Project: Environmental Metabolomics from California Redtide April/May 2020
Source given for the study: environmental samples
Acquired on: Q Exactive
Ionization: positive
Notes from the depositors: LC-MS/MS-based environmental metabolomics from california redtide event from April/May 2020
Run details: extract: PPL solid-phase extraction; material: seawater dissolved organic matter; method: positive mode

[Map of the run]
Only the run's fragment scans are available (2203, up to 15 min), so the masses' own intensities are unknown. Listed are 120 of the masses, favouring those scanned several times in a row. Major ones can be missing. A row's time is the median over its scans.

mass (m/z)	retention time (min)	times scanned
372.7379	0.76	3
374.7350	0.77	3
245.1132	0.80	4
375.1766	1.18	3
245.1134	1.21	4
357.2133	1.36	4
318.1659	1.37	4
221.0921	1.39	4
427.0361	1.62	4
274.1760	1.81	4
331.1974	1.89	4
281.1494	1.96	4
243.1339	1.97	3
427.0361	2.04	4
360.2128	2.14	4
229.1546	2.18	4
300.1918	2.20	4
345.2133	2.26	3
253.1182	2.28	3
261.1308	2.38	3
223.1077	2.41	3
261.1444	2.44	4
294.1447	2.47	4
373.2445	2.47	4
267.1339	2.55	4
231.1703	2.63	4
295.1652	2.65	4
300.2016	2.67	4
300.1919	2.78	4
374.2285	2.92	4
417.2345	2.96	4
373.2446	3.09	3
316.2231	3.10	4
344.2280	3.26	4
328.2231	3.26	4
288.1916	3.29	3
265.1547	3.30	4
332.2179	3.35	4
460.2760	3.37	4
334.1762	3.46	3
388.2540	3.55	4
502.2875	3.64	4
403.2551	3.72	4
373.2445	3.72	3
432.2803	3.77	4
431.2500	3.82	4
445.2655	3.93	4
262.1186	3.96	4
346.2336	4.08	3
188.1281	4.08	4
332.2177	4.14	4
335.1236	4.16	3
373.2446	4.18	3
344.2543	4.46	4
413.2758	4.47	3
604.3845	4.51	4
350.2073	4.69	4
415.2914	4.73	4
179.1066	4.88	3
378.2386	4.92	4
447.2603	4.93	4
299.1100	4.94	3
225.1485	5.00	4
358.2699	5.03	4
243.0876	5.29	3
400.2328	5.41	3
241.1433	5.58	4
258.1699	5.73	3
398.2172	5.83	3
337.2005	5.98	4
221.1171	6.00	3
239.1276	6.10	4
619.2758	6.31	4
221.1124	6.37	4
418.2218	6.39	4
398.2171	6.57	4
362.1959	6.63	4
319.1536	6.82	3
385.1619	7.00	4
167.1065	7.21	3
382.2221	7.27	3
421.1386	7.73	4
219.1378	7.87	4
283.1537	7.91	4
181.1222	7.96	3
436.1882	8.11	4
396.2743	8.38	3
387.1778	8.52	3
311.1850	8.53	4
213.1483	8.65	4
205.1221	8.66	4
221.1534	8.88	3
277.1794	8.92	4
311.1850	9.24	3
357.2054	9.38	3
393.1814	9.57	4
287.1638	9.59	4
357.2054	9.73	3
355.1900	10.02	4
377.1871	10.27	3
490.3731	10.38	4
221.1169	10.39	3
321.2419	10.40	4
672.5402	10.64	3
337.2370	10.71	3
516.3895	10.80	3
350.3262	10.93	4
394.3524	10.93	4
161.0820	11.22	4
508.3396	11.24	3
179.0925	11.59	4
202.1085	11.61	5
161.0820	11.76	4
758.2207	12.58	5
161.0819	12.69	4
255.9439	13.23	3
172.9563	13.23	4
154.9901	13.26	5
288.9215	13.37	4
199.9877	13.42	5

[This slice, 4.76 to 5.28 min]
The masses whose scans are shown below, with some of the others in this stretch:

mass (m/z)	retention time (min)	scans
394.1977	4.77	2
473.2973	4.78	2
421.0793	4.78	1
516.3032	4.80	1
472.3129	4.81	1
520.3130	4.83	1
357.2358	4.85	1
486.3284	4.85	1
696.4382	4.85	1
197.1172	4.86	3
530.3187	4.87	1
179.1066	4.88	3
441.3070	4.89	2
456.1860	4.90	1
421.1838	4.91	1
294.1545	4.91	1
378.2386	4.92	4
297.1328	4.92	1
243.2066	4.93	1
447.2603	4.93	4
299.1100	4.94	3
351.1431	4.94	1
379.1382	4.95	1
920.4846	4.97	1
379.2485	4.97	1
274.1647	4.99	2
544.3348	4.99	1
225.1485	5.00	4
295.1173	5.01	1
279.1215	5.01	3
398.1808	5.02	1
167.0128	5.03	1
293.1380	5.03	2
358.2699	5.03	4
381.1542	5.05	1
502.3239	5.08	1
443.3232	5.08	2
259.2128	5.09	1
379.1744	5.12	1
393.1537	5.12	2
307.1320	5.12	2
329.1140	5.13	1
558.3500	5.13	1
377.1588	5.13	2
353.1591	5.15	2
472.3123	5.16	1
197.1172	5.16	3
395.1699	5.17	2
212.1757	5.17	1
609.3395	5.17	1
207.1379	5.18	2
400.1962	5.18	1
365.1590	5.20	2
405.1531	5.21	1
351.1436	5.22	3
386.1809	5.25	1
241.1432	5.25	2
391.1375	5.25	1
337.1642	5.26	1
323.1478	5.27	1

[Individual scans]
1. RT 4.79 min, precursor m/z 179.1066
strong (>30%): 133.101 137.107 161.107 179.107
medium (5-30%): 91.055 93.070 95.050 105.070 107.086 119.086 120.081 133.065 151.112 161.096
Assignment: Composition C11H15O2+; not identified further.

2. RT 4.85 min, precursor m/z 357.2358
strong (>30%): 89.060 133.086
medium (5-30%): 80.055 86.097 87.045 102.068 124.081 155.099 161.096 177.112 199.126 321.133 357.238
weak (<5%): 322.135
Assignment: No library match. No formula scored well. By mass alone: 133.086 C6H13O3+, 89.060 C4H9O2+, 87.045 C4H7O2+, 86.097 C5H12N+. Possible markers: 133.086 (polyethylene glycol unit), 89.060 (polyethylene glycol unit), 86.097 (leucine or isoleucine immonium).

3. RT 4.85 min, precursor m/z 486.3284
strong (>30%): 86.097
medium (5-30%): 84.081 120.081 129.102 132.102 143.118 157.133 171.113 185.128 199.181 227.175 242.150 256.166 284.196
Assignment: C23H44N5O6+; most likely C23H43N5O6 as [M+H]+. No structure assigned. Confidence 0.81.
Peak assignments:
- 84.081 = C5H10N+
- 86.097 = C5H12N+
- 120.081 = C8H10N+
- 129.102 = C6H13N2O+
- 132.102 = C6H14NO2+
- 143.118 = C7H15N2O+
- 157.133 = C8H17N2O+
- 171.113 = C8H15N2O2+
- 185.128 = C9H17N2O2+
- 199.181 = C11H23N2O+
- 227.175 = C12H23N2O2+
- 242.150 = C11H20N3O3+
- 256.166 = C12H22N3O3+
- 284.196 = C14H26N3O3+

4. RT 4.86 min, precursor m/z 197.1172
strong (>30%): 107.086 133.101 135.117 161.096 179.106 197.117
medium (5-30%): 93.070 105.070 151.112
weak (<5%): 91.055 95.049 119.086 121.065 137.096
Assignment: C11H16O3, seen as [M+H]+. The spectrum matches Loliolide, CC1(C)CC(O)CC2(C)OC(=O)C=C12 (MSI level 2). (Organoheterocyclic compounds > Benzofurans).
Peak assignments:
- 91.055 = C7H7+
- 93.070 = C7H9+
- 95.049 = C6H7O+
- 105.070 = C8H9+
- 107.086 = C8H11+
- 119.086 = C9H11+
- 121.065 = C8H9O+
- 133.101 = C10H13+
- 135.117 = C10H15+
- 137.096 = C9H13O+
- 151.112 = C10H15O+
- 161.096 = C11H13O+
- 179.106 = C11H15O2+
- 197.117 = C11H17O3+ precursor

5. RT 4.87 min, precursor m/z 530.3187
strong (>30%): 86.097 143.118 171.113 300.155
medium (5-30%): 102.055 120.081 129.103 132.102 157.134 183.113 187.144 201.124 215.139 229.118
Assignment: C24H44N5O8+; most likely C24H43N5O8 as [M+H]+. No structure assigned. Confidence 0.82.
Peak assignments:
- 86.097 = C5H12N+
- 102.055 = C4H8NO2+
- 120.081 = C8H10N+
- 129.103 = C6H13N2O+
- 132.102 = C6H14NO2+
- 143.118 = C7H15N2O+
- 157.134 = C8H17N2O+
- 171.113 = C8H15N2O2+
- 183.113 = C9H15N2O2+
- 187.144 = C9H19N2O2+
- 201.124 = C9H17N2O3+
- 215.139 = C10H19N2O3+
- 229.118 = C10H17N2O4+
- 300.155 = C13H22N3O5+

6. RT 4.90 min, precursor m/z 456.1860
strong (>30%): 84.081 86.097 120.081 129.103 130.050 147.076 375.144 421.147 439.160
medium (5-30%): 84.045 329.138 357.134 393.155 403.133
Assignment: Tentative composition C21H30NO10+. Confidence 0.87.
Peak assignments:
- 329.138 = C19H21O5+
- 357.134 = C20H21O6+
- 375.144 = C20H23O7+
- 393.155 = C20H25O8+
- 439.160 = C21H27O10+

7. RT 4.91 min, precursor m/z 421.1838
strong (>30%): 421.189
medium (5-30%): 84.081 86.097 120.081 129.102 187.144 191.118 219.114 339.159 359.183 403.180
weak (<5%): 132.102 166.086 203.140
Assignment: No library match. No formula scored well. By mass alone: 132.102 C6H14NO2+, 129.102 C6H13N2O+, 120.081 C8H10N+, 86.097 C5H12N+, 84.081 C5H10N+. Possible markers: 120.081 (phenylalanine immonium), 86.097 (leucine or isoleucine immonium), 84.081 (lysine or pipecolate immonium).

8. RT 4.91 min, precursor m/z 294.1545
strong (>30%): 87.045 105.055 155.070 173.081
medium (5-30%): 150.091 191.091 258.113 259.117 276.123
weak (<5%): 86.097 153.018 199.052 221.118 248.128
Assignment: [M+NH4]+ of C12H20O7; best candidate, uncertain: 3R-[3R-(3R-Hydroxybutyryloxy)-butyryloxy)buteric acid, CC(O)CC(=O)OC(C)CC(=O)OC(C)CC(=O)O. Confidence 0.69. Class: Carboxylic acids and derivatives.
Peak assignments:
- 87.045 = C4H7O2+
- 105.055 = C4H9O3+
- 150.091 = C9H12NO+
- 155.070 = C8H11O3+
- 173.081 = C8H13O4+
- 191.091 = C8H15O5+
- 259.117 = C12H19O6+
Structure candidates for C12H20O7 [M+NH4]+, most likely first:
- 69% 3R-[3R-(3R-Hydroxybutyryloxy)-butyryloxy)buteric acid, CC(O)CC(=O)OC(C)CC(=O)OC(C)CC(=O)O
- 31% something else

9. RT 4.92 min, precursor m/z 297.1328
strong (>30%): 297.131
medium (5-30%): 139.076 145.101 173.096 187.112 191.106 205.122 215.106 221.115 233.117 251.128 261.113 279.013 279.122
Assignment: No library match. No formula scored well. Mass differences fit H2O to 279.122, 2 H2O to 261.113, CH2O2 to 251.128, CH2O2 + H2O to 233.117. By mass alone: 145.101 C11H13+.

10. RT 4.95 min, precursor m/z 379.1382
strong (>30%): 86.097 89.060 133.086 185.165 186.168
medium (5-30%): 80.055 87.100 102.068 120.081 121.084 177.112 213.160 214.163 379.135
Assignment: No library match. No formula scored well. By mass alone: 133.086 C6H13O3+, 120.081 C8H10N+, 89.060 C4H9O2+, 86.097 C5H12N+. Possible markers: 133.086 (polyethylene glycol unit), 120.081 (phenylalanine immonium), 89.060 (polyethylene glycol unit).

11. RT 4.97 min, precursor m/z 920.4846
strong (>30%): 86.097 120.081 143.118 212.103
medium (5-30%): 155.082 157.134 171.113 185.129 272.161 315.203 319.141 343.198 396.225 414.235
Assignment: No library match. No formula scored well. By mass alone: 171.113 C8H15N2O2+, 157.134 C8H17N2O+, 155.082 C7H11N2O2+, 143.118 C7H15N2O+, 120.081 C8H10N+, 86.097 C5H12N+. Possible markers: 120.081 (phenylalanine immonium), 86.097 (leucine or isoleucine immonium).

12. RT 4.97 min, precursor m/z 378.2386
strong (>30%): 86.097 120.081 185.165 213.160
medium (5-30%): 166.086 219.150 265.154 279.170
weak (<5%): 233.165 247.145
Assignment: [M+H]+ of C20H31N3O4; a weak lead is Ile-Val-Phe, CCC(C)C(N)C(=O)NC(C(=O)NC(Cc1ccccc1)C(=O)O)C(C)C or something close to it. Confidence 0.52. Class: Polypeptides.
Peak assignments:
- 86.097 = C5H12N+
- 120.081 = C8H10N+
- 166.086 = C9H12NO2+
- 185.165 = C10H21N2O+
- 213.160 = C11H21N2O2+
- 219.150 = C13H19N2O+
- 233.165 = C14H21N2O+
- 265.154 = C14H21N2O3+
- 279.170 = C15H23N2O3+
Structure candidates for C20H31N3O4 [M+H]+, most likely first:
- 13% Ile-Val-Phe, CCC(C)C(N)C(=O)NC(C(=O)NC(Cc1ccccc1)C(=O)O)C(C)C
- 10% Leu-Val-Phe, CC(C)CC(N)C(=O)NC(C(=O)NC(Cc1ccccc1)C(=O)O)C(C)C
- 7% Val-Leu-Phe, CC(C)CC(NC(=O)C(N)C(C)C)C(=O)NC(Cc1ccccc1)C(=O)O
- 6% Val-Ile-Phe, CCC(C)C(NC(=O)C(N)C(C)C)C(=O)NC(Cc1ccccc1)C(=O)O
- 64% something else

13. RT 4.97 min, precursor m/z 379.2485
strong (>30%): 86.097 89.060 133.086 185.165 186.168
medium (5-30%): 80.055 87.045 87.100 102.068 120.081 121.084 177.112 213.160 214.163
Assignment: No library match. No formula scored well. By mass alone: 133.086 C6H13O3+, 120.081 C8H10N+, 89.060 C4H9O2+, 86.097 C5H12N+. Possible markers: 133.086 (polyethylene glycol unit), 120.081 (phenylalanine immonium), 89.060 (polyethylene glycol unit).

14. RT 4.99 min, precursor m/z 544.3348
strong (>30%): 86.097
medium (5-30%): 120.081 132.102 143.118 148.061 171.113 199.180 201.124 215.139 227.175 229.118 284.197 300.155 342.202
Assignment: C25H46N5O8+; most likely C25H45N5O8 as [M+H]+. No structure assigned. Confidence 0.82.
Peak assignments:
- 86.097 = C5H12N+
- 120.081 = C8H10N+
- 132.102 = C6H14NO2+
- 143.118 = C7H15N2O+
- 148.061 = C5H10NO4+
- 171.113 = C8H15N2O2+
- 199.180 = C11H23N2O+
- 201.124 = C9H17N2O3+
- 215.139 = C10H19N2O3+
- 227.175 = C12H23N2O2+
- 229.118 = C10H17N2O4+
- 284.197 = C14H26N3O3+
- 300.155 = C13H22N3O5+
- 342.202 = C16H28N3O5+

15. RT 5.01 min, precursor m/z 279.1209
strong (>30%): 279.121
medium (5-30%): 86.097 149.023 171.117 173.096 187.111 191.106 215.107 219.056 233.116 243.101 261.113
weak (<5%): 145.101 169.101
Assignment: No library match. No formula scored well. Mass differences fit 2 H2O to 243.101, CH2O2 to 233.116. By mass alone: 171.117 C13H15+, 169.101 C13H13+, 145.101 C11H13+, 86.097 C5H12N+. Possible markers: 86.097 (leucine or isoleucine immonium).

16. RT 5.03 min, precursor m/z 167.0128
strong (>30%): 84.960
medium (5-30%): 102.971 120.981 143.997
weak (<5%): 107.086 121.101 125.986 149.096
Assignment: Reads as inorganic or metal-containing ion. Confidence 0.80.

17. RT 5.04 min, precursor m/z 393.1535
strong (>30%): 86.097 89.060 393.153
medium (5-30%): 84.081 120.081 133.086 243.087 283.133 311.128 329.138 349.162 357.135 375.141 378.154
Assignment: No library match. No formula scored well. Mass differences fit CH2O2 + H2O to 329.138. By mass alone: 133.086 C6H13O3+, 120.081 C8H10N+, 89.060 C4H9O2+, 86.097 C5H12N+. Possible markers: 133.086 (polyethylene glycol unit), 120.081 (phenylalanine immonium), 89.060 (polyethylene glycol unit).

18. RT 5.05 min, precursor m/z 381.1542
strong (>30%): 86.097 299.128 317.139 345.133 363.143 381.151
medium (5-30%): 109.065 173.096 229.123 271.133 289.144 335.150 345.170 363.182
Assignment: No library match. No formula scored well. Mass differences fit 2 H2O to 345.133, CH2O2 to 335.150, CH2O2 + H2O to 317.139. By mass alone: 109.065 C7H9O+, 86.097 C5H12N+. Possible markers: 86.097 (leucine or isoleucine immonium).

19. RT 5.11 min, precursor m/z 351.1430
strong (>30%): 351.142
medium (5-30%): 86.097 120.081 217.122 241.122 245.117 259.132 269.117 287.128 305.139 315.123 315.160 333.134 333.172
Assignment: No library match. No formula scored well. Mass differences fit H2O to 333.134, 2 H2O to 315.123, CH2O2 to 305.139, CH2O2 + H2O to 287.128. By mass alone: 120.081 C8H10N+, 86.097 C5H12N+. Possible markers: 120.081 (phenylalanine immonium), 86.097 (leucine or isoleucine immonium).

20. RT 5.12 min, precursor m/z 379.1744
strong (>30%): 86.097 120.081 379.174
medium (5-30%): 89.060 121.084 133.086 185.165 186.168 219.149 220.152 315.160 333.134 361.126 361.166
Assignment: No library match. No formula scored well. Mass differences fit H2O to 361.166, C2H6O to 333.134, CH2O2 + H2O to 315.160. By mass alone: 133.086 C6H13O3+, 120.081 C8H10N+, 89.060 C4H9O2+, 86.097 C5H12N+. Possible markers: 133.086 (polyethylene glycol unit), 120.081 (phenylalanine immonium), 89.060 (polyethylene glycol unit).

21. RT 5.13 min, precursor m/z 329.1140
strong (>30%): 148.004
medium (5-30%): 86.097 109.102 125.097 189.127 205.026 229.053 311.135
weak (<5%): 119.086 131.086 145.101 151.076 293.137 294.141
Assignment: Tentative composition C12H22N2NaO5S+. Confidence 0.70.
Peak assignments:
- 86.097 = C5H12N+
- 109.102 = C8H13+
- 125.097 = C8H13O+
- 145.101 = C11H13+
- 205.026 = C4H10N2NaO4S+
- 229.053 = C10H13O4S+
Structure candidates for C12H22N2O5S [M+Na]+, most likely first:
- 18% CCCCCC=CC(=O)NCC(=O)NCCS(=O)(=O)O (in silico)
- 82% something else

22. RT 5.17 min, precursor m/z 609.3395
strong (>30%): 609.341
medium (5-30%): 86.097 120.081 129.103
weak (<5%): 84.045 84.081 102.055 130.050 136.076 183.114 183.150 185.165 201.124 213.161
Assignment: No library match. No formula scored well. By mass alone: 136.076 C8H10NO+, 130.050 C5H8NO3+, 129.103 C6H13N2O+, 120.081 C8H10N+, 102.055 C4H8NO2+, 86.097 C5H12N+, 84.081 C5H10N+, 84.045 C4H6NO+. Possible markers: 120.081 (phenylalanine immonium), 86.097 (leucine or isoleucine immonium), 84.081 (lysine or pipecolate immonium).

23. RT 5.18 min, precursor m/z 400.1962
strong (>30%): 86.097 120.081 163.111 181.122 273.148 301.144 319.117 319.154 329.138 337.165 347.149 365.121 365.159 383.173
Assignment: Composition C19H30NO8+; not identified further. Confidence 0.99.
Peak assignments:
- 163.111 = C11H15O+
- 181.122 = C11H17O2+
- 273.148 = C17H21O3+
- 301.144 = C18H21O4+
- 319.117 = C17H19O6+
- 319.154 = C18H23O5+
- 329.138 = C19H21O5+
- 337.165 = C18H25O6+
- 347.149 = C19H23O6+
- 365.159 = C19H25O7+

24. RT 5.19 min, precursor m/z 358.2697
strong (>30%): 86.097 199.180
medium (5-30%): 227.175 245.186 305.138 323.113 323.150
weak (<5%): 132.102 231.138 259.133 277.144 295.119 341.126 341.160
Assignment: C18H36N3O4+; most likely C18H35N3O4 as [M+H]+. No structure assigned. Confidence 0.98.
Peak assignments:
- 86.097 = C5H12N+
- 199.180 = C11H23N2O+
- 227.175 = C12H23N2O2+
- 245.186 = C12H25N2O3+

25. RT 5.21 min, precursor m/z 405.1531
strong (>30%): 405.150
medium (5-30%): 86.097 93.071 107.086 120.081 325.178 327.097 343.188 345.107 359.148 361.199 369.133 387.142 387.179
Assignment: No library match. No formula scored well. Mass differences fit 2 H2O to 369.133, CH2O2 to 359.148. By mass alone: 120.081 C8H10N+, 107.086 C8H11+, 93.071 C7H9+, 86.097 C5H12N+. Possible markers: 120.081 (phenylalanine immonium), 86.097 (leucine or isoleucine immonium).

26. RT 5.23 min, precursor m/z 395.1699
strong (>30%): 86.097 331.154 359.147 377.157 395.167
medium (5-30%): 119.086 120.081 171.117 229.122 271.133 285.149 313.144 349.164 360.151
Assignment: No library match. No formula scored well. Mass differences fit CH2O2 to 349.164, CH2O2 + H2O to 331.154. By mass alone: 171.117 C13H15+, 120.081 C8H10N+, 119.086 C9H11+, 86.097 C5H12N+. Possible markers: 120.081 (phenylalanine immonium), 86.097 (leucine or isoleucine immonium).

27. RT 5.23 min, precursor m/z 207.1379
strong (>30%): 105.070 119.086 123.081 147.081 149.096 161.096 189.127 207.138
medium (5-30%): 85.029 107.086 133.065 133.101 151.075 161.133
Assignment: Composition C13H19O2+; not identified further. Confidence 1.00.
Peak assignments:
- 85.029 = C4H5O2+
- 105.070 = C8H9+
- 107.086 = C8H11+
- 119.086 = C9H11+
- 123.081 = C8H11O+
- 133.065 = C9H9O+
- 133.101 = C10H13+
- 147.081 = C10H11O+
- 149.096 = C10H13O+
- 151.075 = C9H11O2+
- 161.096 = C11H13O+
- 161.133 = C12H17+
- 189.127 = C13H17O+
- 207.138 = C13H19O2+ precursor

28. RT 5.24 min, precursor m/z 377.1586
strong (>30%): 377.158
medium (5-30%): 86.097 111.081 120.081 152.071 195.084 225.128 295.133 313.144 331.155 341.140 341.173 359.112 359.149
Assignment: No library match. No formula scored well. Mass differences fit H2O to 359.149, CH2O2 to 331.155, CH2O2 + H2O to 313.144. By mass alone: 152.071 C8H10NO2+, 120.081 C8H10N+, 111.081 C7H11O+, 86.097 C5H12N+. Possible markers: 120.081 (phenylalanine immonium), 86.097 (leucine or isoleucine immonium).

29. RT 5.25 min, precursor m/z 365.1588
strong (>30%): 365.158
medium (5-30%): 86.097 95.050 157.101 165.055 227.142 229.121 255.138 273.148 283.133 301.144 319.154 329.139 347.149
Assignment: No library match. No formula scored well. Mass differences fit H2O to 347.149, 2 H2O to 329.139, CH2O2 to 319.154, CH2O2 + H2O to 301.144. By mass alone: 157.101 C12H13+, 95.050 C6H7O+, 86.097 C5H12N+. Possible markers: 86.097 (leucine or isoleucine immonium).

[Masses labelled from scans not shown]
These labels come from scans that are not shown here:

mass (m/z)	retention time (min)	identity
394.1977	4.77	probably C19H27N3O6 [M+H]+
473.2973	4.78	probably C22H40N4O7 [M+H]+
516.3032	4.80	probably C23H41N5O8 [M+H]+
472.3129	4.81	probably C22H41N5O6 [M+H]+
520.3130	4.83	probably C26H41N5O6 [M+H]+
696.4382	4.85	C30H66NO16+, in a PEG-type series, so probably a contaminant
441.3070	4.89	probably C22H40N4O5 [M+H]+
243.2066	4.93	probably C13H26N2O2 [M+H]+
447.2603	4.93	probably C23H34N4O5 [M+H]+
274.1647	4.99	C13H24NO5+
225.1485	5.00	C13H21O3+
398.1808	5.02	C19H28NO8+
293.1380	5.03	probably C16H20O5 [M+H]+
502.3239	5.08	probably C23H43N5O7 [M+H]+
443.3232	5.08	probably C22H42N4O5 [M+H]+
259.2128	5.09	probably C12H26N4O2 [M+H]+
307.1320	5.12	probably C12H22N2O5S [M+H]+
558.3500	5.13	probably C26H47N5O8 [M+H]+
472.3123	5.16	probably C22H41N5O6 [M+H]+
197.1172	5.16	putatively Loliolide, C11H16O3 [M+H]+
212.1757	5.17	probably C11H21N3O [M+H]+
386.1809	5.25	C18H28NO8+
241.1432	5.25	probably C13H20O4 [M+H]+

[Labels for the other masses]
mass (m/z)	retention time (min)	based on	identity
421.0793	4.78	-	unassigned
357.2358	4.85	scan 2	unassigned
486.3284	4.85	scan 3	probably C23H43N5O6 [M+H]+
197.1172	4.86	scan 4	putatively Loliolide, C11H16O3 [M+H]+
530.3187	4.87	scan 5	probably C24H43N5O8 [M+H]+
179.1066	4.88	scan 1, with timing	probably [M+H-H2O]+ of the molecule that gives 197.1172 (putatively Loliolide)
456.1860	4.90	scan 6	tentatively C21H30NO10+
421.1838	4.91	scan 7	unassigned
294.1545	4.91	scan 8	tentatively 3R-[3R-(3R-Hydroxybutyryloxy)-butyryloxy)buteric acid, C12H20O7 [M+NH4]+
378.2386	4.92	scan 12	tentatively Ile-Val-Phe or an isomer, C20H31N3O4 [M+H]+
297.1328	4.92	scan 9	unassigned
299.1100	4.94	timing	probably [M+Na]+ of the molecule that gives 294.1545 (C12H20O7)
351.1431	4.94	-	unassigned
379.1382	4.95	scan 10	unassigned
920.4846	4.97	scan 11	unassigned
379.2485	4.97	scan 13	unassigned
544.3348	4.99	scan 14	probably C25H45N5O8 [M+H]+
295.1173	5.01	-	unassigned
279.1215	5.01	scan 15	unassigned
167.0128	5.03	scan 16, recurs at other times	probably an inorganic or metal-containing ion (perhaps background, or a peak's tail)
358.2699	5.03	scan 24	probably C18H35N3O4 [M+H]+
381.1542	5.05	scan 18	unassigned
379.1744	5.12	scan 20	unassigned
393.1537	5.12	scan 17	unassigned
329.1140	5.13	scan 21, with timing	probably [M+Na]+ of the molecule that gives 307.1320 (C12H22N2O5S)
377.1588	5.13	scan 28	unassigned
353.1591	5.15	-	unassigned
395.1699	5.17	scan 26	unassigned
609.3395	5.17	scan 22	unassigned
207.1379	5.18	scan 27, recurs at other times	C13H19O2+ (perhaps background, or a peak's tail)
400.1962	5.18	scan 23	C19H30NO8+
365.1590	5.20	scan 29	unassigned
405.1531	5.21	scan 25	unassigned
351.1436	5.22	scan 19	unassigned
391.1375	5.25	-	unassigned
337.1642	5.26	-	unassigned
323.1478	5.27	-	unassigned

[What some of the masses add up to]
- At 4.86 min, 2 masses probably come from one molecule, putatively Loliolide (C11H16O3): 197.1172 [M+H]+ and 179.1066 [M+H-H2O]+.
- At 4.91 min, 2 masses probably come from one molecule, tentatively 3R-[3R-(3R-Hydroxybutyryloxy)-butyryloxy)buteric acid (C12H20O7): 294.1545 [M+NH4]+ and 299.1100 [M+Na]+.
- At 5.12 min, 2 masses probably come from one molecule, C12H22N2O5S: 307.1320 [M+H]+ and 329.1140 [M+Na]+.